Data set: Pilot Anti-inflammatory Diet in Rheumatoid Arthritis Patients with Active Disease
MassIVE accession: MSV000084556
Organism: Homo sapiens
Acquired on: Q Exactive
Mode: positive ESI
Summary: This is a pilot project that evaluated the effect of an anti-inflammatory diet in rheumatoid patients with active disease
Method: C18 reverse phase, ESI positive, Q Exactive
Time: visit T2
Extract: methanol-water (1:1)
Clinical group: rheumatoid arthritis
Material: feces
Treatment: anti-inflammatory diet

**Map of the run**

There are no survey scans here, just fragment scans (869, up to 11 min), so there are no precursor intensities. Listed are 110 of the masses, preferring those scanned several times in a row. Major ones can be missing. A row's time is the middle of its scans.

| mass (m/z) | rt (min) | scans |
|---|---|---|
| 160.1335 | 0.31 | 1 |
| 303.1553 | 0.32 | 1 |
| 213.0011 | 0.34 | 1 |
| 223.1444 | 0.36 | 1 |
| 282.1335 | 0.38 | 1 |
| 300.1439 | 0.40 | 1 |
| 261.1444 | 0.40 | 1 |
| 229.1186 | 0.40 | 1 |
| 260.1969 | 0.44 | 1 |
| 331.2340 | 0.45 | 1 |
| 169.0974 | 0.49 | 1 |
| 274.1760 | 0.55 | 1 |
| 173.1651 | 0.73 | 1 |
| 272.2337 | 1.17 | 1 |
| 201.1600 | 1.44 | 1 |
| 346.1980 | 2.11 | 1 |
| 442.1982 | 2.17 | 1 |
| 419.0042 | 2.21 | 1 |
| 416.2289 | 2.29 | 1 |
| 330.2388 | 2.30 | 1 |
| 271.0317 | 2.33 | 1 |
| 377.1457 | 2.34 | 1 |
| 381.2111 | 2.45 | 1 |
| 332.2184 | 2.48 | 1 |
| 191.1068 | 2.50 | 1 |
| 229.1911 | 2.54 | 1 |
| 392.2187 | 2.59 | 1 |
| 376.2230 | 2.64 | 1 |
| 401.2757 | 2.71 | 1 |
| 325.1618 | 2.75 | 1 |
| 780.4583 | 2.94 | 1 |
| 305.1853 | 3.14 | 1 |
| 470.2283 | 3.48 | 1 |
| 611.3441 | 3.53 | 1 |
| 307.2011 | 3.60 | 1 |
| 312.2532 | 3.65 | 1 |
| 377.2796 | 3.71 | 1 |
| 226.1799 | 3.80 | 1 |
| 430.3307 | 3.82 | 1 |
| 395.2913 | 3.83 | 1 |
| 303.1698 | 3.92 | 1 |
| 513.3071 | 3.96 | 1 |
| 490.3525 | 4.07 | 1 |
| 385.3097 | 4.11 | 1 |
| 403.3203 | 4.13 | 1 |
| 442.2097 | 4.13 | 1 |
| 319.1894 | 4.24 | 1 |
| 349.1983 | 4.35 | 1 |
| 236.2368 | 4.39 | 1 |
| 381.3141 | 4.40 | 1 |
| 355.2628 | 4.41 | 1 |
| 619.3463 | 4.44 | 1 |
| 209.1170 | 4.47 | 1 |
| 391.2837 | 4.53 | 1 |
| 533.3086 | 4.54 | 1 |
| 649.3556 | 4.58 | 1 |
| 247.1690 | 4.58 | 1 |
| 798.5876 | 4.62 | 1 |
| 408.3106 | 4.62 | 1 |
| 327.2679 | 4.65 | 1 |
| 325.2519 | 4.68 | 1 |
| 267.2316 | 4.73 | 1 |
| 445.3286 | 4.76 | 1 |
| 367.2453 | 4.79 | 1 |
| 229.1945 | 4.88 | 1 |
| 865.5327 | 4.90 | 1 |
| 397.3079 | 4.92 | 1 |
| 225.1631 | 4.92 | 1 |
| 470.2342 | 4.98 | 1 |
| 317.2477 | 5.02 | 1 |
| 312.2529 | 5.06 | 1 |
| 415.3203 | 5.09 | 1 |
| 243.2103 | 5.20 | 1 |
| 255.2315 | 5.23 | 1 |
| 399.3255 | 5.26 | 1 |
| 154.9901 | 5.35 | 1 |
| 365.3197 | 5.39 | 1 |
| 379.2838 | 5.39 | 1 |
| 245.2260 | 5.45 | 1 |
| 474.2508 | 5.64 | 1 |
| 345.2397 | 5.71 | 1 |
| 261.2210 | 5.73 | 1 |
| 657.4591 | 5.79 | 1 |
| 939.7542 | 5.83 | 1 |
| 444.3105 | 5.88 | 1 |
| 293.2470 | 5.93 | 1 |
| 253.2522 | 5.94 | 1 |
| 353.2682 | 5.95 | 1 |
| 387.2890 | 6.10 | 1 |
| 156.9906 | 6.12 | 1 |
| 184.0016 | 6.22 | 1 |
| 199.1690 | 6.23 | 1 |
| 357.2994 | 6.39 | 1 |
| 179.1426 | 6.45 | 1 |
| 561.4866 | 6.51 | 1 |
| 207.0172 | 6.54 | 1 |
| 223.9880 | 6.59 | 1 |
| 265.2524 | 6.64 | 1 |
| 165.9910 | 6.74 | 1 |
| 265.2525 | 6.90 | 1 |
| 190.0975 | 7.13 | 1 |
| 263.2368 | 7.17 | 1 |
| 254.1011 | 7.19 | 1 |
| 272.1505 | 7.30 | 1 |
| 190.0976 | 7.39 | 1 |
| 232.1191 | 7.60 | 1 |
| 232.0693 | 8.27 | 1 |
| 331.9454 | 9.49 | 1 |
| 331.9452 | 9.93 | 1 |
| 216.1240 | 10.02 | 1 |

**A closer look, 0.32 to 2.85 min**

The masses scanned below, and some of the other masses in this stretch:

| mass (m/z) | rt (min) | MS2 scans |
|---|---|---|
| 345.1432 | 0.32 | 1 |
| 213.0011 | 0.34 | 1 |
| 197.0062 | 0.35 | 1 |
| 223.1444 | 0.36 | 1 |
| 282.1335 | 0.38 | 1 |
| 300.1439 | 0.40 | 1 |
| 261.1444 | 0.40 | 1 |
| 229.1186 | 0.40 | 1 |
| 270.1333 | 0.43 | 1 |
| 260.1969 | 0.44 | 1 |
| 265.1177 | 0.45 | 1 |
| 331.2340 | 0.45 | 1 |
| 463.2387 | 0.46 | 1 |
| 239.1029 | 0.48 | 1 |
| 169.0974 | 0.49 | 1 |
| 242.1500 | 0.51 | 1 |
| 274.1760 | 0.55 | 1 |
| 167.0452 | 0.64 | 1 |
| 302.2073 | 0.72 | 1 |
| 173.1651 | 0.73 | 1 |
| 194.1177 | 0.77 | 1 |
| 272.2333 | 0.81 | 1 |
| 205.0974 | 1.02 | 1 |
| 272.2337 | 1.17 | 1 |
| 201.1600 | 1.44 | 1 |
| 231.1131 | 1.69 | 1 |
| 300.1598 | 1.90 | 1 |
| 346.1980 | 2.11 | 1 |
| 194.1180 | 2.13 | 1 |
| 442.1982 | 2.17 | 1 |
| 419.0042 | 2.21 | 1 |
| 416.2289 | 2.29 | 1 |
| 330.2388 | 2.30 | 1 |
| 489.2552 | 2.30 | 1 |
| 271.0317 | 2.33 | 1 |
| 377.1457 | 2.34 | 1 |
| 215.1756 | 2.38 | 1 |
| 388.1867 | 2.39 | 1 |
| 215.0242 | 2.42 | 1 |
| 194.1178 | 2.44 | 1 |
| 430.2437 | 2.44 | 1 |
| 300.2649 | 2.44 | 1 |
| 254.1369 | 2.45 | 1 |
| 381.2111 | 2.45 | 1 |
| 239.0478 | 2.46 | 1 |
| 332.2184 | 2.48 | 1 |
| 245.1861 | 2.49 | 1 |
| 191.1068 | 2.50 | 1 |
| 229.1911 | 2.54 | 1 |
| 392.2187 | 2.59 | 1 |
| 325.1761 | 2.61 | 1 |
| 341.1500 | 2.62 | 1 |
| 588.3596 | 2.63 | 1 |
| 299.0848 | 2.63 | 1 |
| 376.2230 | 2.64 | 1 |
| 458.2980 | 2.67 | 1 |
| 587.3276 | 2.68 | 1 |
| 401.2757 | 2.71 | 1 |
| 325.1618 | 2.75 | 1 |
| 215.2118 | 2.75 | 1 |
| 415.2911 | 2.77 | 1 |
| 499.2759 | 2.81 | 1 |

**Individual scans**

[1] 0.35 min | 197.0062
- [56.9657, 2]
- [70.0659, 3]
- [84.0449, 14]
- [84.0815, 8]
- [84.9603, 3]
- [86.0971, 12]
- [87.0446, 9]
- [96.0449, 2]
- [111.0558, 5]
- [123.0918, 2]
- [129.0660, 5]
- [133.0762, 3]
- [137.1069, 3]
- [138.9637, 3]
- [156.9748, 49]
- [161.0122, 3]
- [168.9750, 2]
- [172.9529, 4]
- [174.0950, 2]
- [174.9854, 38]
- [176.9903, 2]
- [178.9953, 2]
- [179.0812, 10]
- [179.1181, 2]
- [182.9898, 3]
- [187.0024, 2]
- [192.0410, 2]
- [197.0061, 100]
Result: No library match. No confident formula.

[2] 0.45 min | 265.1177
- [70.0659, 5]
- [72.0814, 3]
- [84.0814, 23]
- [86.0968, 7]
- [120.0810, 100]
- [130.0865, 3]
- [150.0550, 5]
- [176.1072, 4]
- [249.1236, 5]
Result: Ion formula probably C13H17N2O4+.
Peak assignments:
- 70.0659 C4H8N+
- 84.0814 C5H10N+
- 86.0968 C5H12N+
- 120.0810 C8H10N+
- 150.0550 C8H8NO2+

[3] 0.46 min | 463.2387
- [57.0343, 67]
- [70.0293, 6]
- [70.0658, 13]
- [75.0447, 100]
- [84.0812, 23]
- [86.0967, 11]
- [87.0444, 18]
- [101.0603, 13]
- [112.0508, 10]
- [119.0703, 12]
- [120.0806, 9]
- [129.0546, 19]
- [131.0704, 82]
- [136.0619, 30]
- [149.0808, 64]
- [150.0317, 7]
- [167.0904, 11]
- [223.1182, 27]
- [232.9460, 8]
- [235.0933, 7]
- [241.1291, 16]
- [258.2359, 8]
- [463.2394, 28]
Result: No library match. Candidate ion formulas, none certain: C19H35N4O9+, score 0.10. Low-mass fragments fit 136.0619 C5H6N5+, 131.0704 C6H11O3+, 120.0806 C8H10N+, 119.0703 C5H11O3+, 112.0508 C4H6N3O+, 101.0603 C5H9O2+, 87.0444 C4H7O2+, 86.0967 C5H12N+, 84.0812 C5H10N+, 75.0447 C3H7O2+, 70.0658 C4H8N+, 70.0293 C3H4NO+, 57.0343 C3H5O+.

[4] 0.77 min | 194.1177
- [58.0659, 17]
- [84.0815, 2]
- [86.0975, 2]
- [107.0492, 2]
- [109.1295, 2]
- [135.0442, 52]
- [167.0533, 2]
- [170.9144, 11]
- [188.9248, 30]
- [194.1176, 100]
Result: [M]+ of C11H16NO2; best candidate, uncertain: (4-carboxyphenyl)methyl-trimethylazanium, C[N+](C)(C)Cc1ccc(C(=O)O)cc1. Class: Benzene and substituted derivatives.
Ranked candidates for C11H16NO2 [M]+:
- (4-carboxyphenyl)methyl-trimethylazanium, C[N+](C)(C)Cc1ccc(C(=O)O)cc1: 0.50
- (3-carboxyphenyl)methyl-trimethylazanium, C[N+](C)(C)Cc1cccc(C(=O)O)c1: 0.03
- not listed: 0.47
Peak assignments:
- 58.0659 C3H8N+
- 84.0815 C5H10N+
- 107.0492 C7H7O+
- 135.0442 C8H7O2+
- 194.1176 C11H16NO2+ precursor

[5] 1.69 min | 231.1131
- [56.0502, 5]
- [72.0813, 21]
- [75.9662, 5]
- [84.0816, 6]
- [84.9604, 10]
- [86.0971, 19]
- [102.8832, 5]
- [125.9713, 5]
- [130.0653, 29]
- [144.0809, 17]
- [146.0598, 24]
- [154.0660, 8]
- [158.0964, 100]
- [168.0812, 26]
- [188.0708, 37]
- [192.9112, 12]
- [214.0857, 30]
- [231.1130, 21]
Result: Likely Tetrahydroharman-3-carboxylic acid, CC1NC(C(=O)O)Cc2c1[nH]c1ccccc21 (C13H14N2O2, [M+H]+).
Ranked candidates for C13H14N2O2 [M+H]+:
- Tetrahydroharman-3-carboxylic acid, CC1NC(C(=O)O)Cc2c1[nH]c1ccccc21: 0.71
- not listed: 0.29
Peak assignments:
- 56.0502 C3H6N+
- 72.0813 C4H10N+
- 84.0816 C5H10N+
- 130.0653 C9H8N+ indolylmethyl (quinolinium)
- 144.0809 C10H10N+
- 146.0598 C9H8NO+
- 154.0660 C11H8N+
- 158.0964 C11H12N+
- 168.0812 C12H10N+
- 188.0708 C11H10NO2+
- 231.1130 C13H15N2O2+ precursor

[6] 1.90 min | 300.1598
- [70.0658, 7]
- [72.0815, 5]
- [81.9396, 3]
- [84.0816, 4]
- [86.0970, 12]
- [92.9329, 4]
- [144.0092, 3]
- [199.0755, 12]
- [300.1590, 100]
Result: Ion formula probably C18H22NO3+.
Ranked candidates for C18H21NO3 [M+H]+:
- Hydrocodone, COc1ccc2c3c1OC1C(=O)CCC4C(C2)N(C)CCC314: 0.29
- not listed: 0.71
Peak assignments:
- 70.0658 C4H8N+
- 72.0815 C4H10N+
- 84.0816 C5H10N+
- 86.0970 C5H12N+
- 199.0755 C13H11O2+
- 300.1590 C18H22NO3+ precursor

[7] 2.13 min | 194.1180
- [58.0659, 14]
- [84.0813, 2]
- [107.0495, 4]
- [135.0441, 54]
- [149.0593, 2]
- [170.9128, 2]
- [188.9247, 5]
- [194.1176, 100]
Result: [M]+ of C11H16NO2; best candidate, uncertain: (4-carboxyphenyl)methyl-trimethylazanium, C[N+](C)(C)Cc1ccc(C(=O)O)cc1.
Ranked candidates for C11H16NO2 [M]+:
- (4-carboxyphenyl)methyl-trimethylazanium, C[N+](C)(C)Cc1ccc(C(=O)O)cc1: 0.57
- (3-carboxyphenyl)methyl-trimethylazanium, C[N+](C)(C)Cc1cccc(C(=O)O)c1: 0.06
- not listed: 0.37
Peak assignments:
- 58.0659 C3H8N+
- 84.0813 C5H10N+
- 107.0495 C7H7O+
- 135.0441 C8H7O2+
- 194.1176 C11H16NO2+ precursor

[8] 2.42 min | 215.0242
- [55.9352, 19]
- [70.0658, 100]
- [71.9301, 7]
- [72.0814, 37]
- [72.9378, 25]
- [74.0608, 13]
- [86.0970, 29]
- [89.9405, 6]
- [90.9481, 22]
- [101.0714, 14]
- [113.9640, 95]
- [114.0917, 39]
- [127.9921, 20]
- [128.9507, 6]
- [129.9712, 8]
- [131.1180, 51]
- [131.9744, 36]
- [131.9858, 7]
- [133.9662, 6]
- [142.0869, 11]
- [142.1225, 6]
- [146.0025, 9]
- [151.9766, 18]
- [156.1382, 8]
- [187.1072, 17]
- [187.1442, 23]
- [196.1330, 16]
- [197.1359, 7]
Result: Likely iron adduct ion: FeC7H13NO3+.

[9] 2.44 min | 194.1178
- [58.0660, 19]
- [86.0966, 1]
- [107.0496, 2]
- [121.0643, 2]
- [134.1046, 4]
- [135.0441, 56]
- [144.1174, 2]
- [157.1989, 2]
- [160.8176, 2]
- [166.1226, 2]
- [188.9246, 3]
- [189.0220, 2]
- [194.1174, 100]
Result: [M]+ of C11H16NO2; best candidate, uncertain: (4-carboxyphenyl)methyl-trimethylazanium, C[N+](C)(C)Cc1ccc(C(=O)O)cc1.
Ranked candidates for C11H16NO2 [M]+:
- (4-carboxyphenyl)methyl-trimethylazanium, C[N+](C)(C)Cc1ccc(C(=O)O)cc1: 0.56
- (3-carboxyphenyl)methyl-trimethylazanium, C[N+](C)(C)Cc1cccc(C(=O)O)c1: 0.06
- not listed: 0.38
Peak assignments:
- 58.0660 C3H8N+
- 135.0441 C8H7O2+
- 194.1174 C11H16NO2+ precursor

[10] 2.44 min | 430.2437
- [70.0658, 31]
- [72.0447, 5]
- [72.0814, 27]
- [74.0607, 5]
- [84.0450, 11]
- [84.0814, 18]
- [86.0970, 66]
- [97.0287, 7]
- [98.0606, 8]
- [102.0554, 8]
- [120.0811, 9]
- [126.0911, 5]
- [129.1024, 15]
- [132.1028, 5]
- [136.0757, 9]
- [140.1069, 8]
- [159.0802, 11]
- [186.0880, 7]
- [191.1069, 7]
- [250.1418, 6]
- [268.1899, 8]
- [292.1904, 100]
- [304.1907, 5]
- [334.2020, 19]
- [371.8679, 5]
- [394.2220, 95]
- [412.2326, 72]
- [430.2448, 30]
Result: Ion formula probably C21H36NO8+.
Peak assignments:
- 70.0658 C4H8N+
- 72.0447 C3H6NO+
- 72.0814 C4H10N+
- 74.0607 C3H8NO+
- 84.0450 C4H6NO+
- 84.0814 C5H10N+
- 86.0970 C5H12N+
- 97.0287 C5H5O2+
- 98.0606 C5H8NO+
- 102.0554 C4H8NO2+
- 120.0811 C8H10N+
- 126.0911 C7H12NO+
- 132.1028 C6H14NO2+
- 136.0757 C8H10NO+
- 140.1069 C8H14NO+
- 159.0802 C11H11O+
- 191.1069 C12H15O2+
- 292.1904 C17H26NO3+
- 304.1907 C18H26NO3+
- 334.2020 C19H28NO4+
- 394.2220 C21H32NO6+
- 412.2326 C21H34NO7+
- 430.2448 C21H36NO8+ precursor

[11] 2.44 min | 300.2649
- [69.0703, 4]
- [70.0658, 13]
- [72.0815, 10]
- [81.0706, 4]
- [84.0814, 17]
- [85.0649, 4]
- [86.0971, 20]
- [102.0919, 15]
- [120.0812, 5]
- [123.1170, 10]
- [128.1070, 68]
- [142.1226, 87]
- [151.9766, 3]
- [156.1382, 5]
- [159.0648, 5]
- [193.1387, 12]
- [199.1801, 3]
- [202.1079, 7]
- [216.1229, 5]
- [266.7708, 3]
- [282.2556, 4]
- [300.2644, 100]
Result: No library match. Candidate ion formulas, none certain: C16H34N3O2+, score 0.68. The first would be C16H33N3O2 as [M+H]+. Under C16H34N3O2+: assigned product ions: 282.2556 C16H32N3O+, 156.1382 C9H18NO+, 142.1226 C8H16NO+, 128.1070 C7H14NO+, 123.1170 C9H15+, 120.0812 C8H10N+, 102.0919 C5H12NO+, 86.0971 C5H12N+, 85.0649 C5H9O+, 84.0814 C5H10N+, 81.0706 C6H9+, 72.0815 C4H10N+, 70.0658 C4H8N+, 69.0703 C5H9+.

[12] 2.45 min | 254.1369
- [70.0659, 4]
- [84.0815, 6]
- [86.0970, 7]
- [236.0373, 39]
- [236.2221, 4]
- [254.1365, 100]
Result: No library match. No confident formula. Low-mass fragments fit 86.0970 C5H12N+, 84.0815 C5H10N+, 70.0659 C4H8N+.

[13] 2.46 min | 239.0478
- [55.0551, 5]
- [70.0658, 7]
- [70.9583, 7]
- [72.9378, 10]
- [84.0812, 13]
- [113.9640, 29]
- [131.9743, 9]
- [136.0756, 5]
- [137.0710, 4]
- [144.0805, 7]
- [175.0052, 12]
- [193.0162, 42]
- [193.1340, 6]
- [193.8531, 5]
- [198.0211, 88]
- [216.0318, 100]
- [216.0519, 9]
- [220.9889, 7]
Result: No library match. No confident formula. Low-mass fragments fit 144.0805 C10H10N+, 70.0658 C4H8N+, 55.0551 C4H7+.

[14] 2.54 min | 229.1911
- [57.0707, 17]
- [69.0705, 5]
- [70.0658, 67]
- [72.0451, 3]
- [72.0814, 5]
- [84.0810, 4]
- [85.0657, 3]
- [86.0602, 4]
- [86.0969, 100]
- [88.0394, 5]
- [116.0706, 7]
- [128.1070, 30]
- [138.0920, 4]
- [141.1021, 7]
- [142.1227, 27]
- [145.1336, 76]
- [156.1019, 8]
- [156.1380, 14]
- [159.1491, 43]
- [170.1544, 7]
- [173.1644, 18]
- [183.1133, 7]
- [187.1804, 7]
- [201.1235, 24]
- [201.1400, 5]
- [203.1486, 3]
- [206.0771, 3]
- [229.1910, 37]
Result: C12H25N2O2+; most likely C12H24N2O2 as [M+H]+. No structure assigned. Class: Carboximidic acids and derivatives.
Ranked candidates for C12H24N2O2 [M+H]+:
- CCCCC(=O)NCCCCCNC(C)=O (in silico): 0.08
- CC(=O)NCCCCCNC(=O)CC(C)C (in silico): 0.04
- not listed: 0.88
Peak assignments:
- 57.0707 C4H9+
- 69.0705 C5H9+
- 70.0658 C4H8N+
- 72.0814 C4H10N+
- 86.0969 C5H12N+
- 88.0394 C3H6NO2+
- 116.0706 C5H10NO2+
- 128.1070 C7H14NO+
- 141.1021 C7H13N2O+
- 142.1227 C8H16NO+
- 145.1336 C7H17N2O+
- 156.1019 C8H14NO2+
- 156.1380 C9H18NO+
- 159.1491 C8H19N2O+
- 170.1544 C10H20NO+
- 173.1644 C9H21N2O+
- 187.1804 C10H23N2O+
- 229.1910 C12H25N2O2+ precursor

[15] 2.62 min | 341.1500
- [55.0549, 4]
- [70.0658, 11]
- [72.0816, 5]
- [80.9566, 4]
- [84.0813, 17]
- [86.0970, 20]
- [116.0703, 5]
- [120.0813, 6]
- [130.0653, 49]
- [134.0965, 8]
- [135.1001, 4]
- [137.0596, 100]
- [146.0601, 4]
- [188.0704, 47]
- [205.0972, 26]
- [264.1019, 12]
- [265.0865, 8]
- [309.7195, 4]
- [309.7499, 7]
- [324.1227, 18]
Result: [M+H]+ of C19H20N2O4; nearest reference COc1cc(CNC(Cc2c[nH]c3ccccc23)C(=O)O)ccc1O, or a close isomer.
Peak assignments:
- 130.0653 C9H8N+
- 137.0596 C8H9O2+
- 146.0601 C9H8NO+
- 188.0704 C11H10NO2+
- 205.0972 C11H13N2O2+
- 264.1019 C17H14NO2+
- 324.1227 C19H18NO4+

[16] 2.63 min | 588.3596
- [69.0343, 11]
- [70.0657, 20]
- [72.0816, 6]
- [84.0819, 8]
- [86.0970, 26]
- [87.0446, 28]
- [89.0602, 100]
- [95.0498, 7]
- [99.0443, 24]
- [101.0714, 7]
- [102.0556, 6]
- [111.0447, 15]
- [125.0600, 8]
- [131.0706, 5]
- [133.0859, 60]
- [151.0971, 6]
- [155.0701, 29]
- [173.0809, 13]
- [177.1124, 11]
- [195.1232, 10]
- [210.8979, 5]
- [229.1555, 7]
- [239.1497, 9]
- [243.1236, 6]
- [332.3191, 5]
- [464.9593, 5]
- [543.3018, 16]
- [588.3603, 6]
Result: The ion is C26H54NO13+.
Peak assignments:
- 69.0343 C4H5O+
- 87.0446 C4H7O2+
- 89.0602 C4H9O2+
- 95.0498 C6H7O+
- 99.0443 C5H7O2+
- 111.0447 C6H7O2+
- 125.0600 C7H9O2+
- 131.0706 C6H11O3+
- 133.0859 C6H13O3+
- 151.0971 C6H15O4+
- 155.0701 C8H11O3+
- 173.0809 C8H13O4+
- 177.1124 C8H17O4+
- 195.1232 C8H19O5+
- 239.1497 C10H23O6+
- 243.1236 C12H19O5+
- 543.3018 C24H47O13+
- 588.3603 C26H54NO13+ precursor

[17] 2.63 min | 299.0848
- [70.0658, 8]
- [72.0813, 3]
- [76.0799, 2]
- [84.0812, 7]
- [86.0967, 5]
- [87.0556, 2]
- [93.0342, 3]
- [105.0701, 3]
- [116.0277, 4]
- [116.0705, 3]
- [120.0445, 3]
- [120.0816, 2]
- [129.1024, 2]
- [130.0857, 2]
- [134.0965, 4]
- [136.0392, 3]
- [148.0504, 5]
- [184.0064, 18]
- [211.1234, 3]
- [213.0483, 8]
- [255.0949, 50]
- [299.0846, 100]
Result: Ion formula probably C10H16N2NaO7+. The call may need more than this one scan.
Ranked candidates for C10H16N2O7 [M+Na]+:
- .gamma.-Glutamyl-L-glutamic Acid, NC(CCC(=O)NC(CCC(=O)O)C(=O)O)C(=O)O: 0.16
- Glu-glu, NC(CCC(=O)O)C(=O)NC(CCC(=O)O)C(=O)O: 0.03
- not listed: 0.81
Peak assignments:
- 70.0658 C4H8N+
- 72.0813 C4H10N+
- 84.0812 C5H10N+
- 86.0967 C5H12N+
- 93.0342 C6H5O+
- 105.0701 C8H9+
- 116.0705 C5H10NO2+
- 120.0445 C7H6NO+
- 120.0816 C8H10N+
- 134.0965 C9H12N+
- 136.0392 C7H6NO2+
- 213.0483 C6H10N2NaO5+
- 255.0949 C9H16N2NaO5+
- 299.0846 C10H16N2NaO7+ precursor

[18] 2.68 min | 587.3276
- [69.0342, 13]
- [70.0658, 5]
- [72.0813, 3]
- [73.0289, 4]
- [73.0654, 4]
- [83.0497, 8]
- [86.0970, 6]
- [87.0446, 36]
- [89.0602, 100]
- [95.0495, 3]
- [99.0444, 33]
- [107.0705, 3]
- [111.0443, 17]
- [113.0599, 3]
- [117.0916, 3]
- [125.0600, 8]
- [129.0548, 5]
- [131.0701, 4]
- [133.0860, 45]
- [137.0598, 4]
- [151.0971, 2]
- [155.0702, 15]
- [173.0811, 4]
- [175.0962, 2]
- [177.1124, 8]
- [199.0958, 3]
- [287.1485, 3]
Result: The ion is C26H51O14+.
Peak assignments:
- 69.0342 C4H5O+
- 73.0289 C3H5O2+
- 73.0654 C4H9O+
- 83.0497 C5H7O+
- 87.0446 C4H7O2+
- 89.0602 C4H9O2+
- 99.0444 C5H7O2+
- 111.0443 C6H7O2+
- 125.0600 C7H9O2+
- 129.0548 C6H9O3+
- 133.0860 C6H13O3+
- 155.0702 C8H11O3+
- 177.1124 C8H17O4+

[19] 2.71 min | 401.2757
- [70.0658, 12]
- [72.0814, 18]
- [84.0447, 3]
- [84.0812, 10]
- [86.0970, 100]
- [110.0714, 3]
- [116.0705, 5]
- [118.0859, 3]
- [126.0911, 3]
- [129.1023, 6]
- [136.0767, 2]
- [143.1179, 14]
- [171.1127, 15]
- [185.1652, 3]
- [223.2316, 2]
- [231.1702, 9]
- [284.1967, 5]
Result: C19H37N4O5+; most likely C19H36N4O5 as [M+H]+. No structure assigned. Class: Polypeptides.
Peak assignments:
- 70.0658 C4H8N+
- 72.0814 C4H10N+
- 84.0812 C5H10N+
- 86.0970 C5H12N+
- 116.0705 C5H10NO2+
- 129.1023 C6H13N2O+
- 143.1179 C7H15N2O+
- 171.1127 C8H15N2O2+
- 231.1702 C11H23N2O3+
- 284.1967 C14H26N3O3+

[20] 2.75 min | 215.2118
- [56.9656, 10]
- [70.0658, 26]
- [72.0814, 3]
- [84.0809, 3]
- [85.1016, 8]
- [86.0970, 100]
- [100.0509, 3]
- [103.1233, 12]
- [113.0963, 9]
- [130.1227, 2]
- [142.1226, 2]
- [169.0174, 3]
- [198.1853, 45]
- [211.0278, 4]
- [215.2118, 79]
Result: C12H27N2O+; most likely C12H26N2O as [M+H]+. No structure assigned.
Peak assignments:
- 70.0658 C4H8N+
- 85.1016 C6H13+
- 86.0970 C5H12N+
- 103.1233 C5H15N2+
- 113.0963 C7H13O+
- 198.1853 C12H24NO+
- 215.2118 C12H27N2O+ precursor

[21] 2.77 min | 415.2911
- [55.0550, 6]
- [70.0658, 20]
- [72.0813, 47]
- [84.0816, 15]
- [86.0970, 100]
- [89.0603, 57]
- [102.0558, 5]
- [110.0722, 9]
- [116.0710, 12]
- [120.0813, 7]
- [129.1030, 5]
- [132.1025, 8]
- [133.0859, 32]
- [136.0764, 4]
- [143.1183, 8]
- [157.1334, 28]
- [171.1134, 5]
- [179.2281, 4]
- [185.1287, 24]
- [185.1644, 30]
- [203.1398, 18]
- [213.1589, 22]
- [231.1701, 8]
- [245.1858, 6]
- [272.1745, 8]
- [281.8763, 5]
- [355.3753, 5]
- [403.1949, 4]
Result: C20H39N4O5+; most likely C20H38N4O5 as [M+H]+. No structure assigned. Class: Polypeptides.
Peak assignments:
- 55.0550 C4H7+
- 70.0658 C4H8N+
- 72.0813 C4H10N+
- 84.0816 C5H10N+
- 86.0970 C5H12N+
- 102.0558 C4H8NO2+
- 110.0722 C5H8N3+
- 116.0710 C5H10NO2+
- 120.0813 C8H10N+
- 129.1030 C6H13N2O+
- 132.1025 C6H14NO2+
- 136.0764 C8H10NO+
- 143.1183 C7H15N2O+
- 157.1334 C8H17N2O+
- 171.1134 C8H15N2O2+
- 185.1287 C9H17N2O2+
- 185.1644 C10H21N2O+
- 203.1398 C9H19N2O3+
- 231.1701 C11H23N2O3+
- 245.1858 C12H25N2O3+

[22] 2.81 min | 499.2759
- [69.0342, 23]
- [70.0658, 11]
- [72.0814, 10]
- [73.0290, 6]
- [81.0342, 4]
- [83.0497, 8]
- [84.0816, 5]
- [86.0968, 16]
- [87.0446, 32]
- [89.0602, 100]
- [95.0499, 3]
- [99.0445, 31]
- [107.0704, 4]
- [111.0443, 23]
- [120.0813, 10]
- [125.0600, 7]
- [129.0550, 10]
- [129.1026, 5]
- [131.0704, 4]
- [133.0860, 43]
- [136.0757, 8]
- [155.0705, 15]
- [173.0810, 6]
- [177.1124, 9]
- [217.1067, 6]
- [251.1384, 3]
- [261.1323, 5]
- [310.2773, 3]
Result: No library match. Candidate ion formulas, none certain: C23H39N4O8+, score 0.14. Low-mass fragments fit 155.0705 C8H11O3+, 129.0550 C6H9O3+, 125.0600 C7H9O2+, 120.0813 C8H10N+, 111.0443 C6H7O2+, 99.0445 C5H7O2+, 89.0602 C4H9O2+, 87.0446 C4H7O2+, 86.0968 C5H12N+, 83.0497 C5H7O+, 73.0290 C3H5O2+, 72.0814 C4H10N+, 70.0658 C4H8N+, 69.0342 C4H5O+.

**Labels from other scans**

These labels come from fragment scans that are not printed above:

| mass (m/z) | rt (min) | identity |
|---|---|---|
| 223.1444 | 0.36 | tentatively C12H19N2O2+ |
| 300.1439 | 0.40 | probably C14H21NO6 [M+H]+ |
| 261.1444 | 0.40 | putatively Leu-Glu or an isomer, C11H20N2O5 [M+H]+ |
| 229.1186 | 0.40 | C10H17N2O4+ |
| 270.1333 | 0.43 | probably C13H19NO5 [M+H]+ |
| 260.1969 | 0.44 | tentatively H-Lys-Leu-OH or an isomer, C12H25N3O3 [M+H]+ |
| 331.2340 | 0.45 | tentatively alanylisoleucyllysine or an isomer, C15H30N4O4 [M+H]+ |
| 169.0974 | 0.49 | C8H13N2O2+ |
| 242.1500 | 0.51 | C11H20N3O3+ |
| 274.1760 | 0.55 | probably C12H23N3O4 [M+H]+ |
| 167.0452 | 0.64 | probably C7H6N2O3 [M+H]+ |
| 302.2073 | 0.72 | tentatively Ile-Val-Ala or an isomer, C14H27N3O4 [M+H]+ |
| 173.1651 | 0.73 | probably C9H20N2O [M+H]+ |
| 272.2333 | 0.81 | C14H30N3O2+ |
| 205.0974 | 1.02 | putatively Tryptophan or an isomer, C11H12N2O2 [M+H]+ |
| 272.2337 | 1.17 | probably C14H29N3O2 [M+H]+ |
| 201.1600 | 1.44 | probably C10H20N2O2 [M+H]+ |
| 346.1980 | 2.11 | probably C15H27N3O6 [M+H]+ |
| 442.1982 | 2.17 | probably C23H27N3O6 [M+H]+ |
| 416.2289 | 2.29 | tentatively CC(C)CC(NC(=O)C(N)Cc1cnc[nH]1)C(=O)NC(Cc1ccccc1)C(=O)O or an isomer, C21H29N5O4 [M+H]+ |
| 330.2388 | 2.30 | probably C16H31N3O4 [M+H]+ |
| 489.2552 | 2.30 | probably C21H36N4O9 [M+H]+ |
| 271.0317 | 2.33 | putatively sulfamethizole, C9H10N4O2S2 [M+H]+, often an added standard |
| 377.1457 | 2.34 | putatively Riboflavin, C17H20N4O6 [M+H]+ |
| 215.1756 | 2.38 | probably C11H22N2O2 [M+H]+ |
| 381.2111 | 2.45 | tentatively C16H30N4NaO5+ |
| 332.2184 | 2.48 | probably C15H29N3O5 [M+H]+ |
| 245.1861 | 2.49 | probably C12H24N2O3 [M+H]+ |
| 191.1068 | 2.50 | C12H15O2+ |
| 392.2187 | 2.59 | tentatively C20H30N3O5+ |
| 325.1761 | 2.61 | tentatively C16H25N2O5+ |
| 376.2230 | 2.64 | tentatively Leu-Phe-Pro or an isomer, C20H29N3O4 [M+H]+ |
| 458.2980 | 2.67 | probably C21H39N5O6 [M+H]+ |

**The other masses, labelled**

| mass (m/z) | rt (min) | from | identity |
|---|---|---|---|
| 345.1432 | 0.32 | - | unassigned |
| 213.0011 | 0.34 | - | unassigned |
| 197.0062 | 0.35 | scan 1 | unassigned |
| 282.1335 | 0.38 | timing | probably [M+H-H2O]+ of the molecule that gives 300.1439 (C14H21NO6) |
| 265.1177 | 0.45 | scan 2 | tentatively C13H17N2O4+ |
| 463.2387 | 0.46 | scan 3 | unassigned |
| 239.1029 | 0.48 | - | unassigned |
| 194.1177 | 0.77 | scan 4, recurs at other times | tentatively (4-carboxyphenyl)methyl-trimethylazanium, C11H16NO2 [M]+, usually a lab contaminant (perhaps background, or a peak's tail) |
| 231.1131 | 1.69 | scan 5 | likely Tetrahydroharman-3-carboxylic acid, C13H14N2O2 [M+H]+ |
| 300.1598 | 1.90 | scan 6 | tentatively C18H22NO3+ |
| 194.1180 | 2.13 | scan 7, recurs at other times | tentatively (4-carboxyphenyl)methyl-trimethylazanium, C11H16NO2 [M]+, usually a lab contaminant (perhaps background, or a peak's tail) |
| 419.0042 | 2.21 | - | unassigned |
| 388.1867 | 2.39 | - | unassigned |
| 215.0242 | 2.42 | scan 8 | probably an iron adduct ion |
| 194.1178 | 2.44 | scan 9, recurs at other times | tentatively (4-carboxyphenyl)methyl-trimethylazanium, C11H16NO2 [M]+, usually a lab contaminant (perhaps background, or a peak's tail) |
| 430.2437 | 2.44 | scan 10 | tentatively C21H36NO8+ |
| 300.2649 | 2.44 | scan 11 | unassigned |
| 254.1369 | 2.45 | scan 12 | unassigned |
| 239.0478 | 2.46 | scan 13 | unassigned |
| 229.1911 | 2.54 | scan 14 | probably C12H24N2O2 [M+H]+ |
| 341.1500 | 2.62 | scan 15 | tentatively COc1cc(CNC(Cc2c[nH]c3ccccc23)C(=O)O)ccc1O or an isomer, C19H20N2O4 [M+H]+ |
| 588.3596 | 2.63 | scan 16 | C26H54NO13+ |
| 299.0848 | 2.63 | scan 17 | tentatively C10H16N2NaO7+ |
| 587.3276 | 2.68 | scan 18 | C26H51O14+, in a PEG-type series, so probably a contaminant |
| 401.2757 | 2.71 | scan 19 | probably C19H36N4O5 [M+H]+ |
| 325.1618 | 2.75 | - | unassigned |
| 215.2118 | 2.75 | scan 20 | probably C12H26N2O [M+H]+ |
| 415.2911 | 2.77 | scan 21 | probably C20H38N4O5 [M+H]+ |
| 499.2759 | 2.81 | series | likely a PEG-type polymer or detergent, in a series 44.026 Da apart in neutral mass |

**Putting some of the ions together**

- At 0.40 min, 2 masses probably come from one molecule, C14H21NO6: 300.1439 [M+H]+ and 282.1335 [M+H-H2O]+.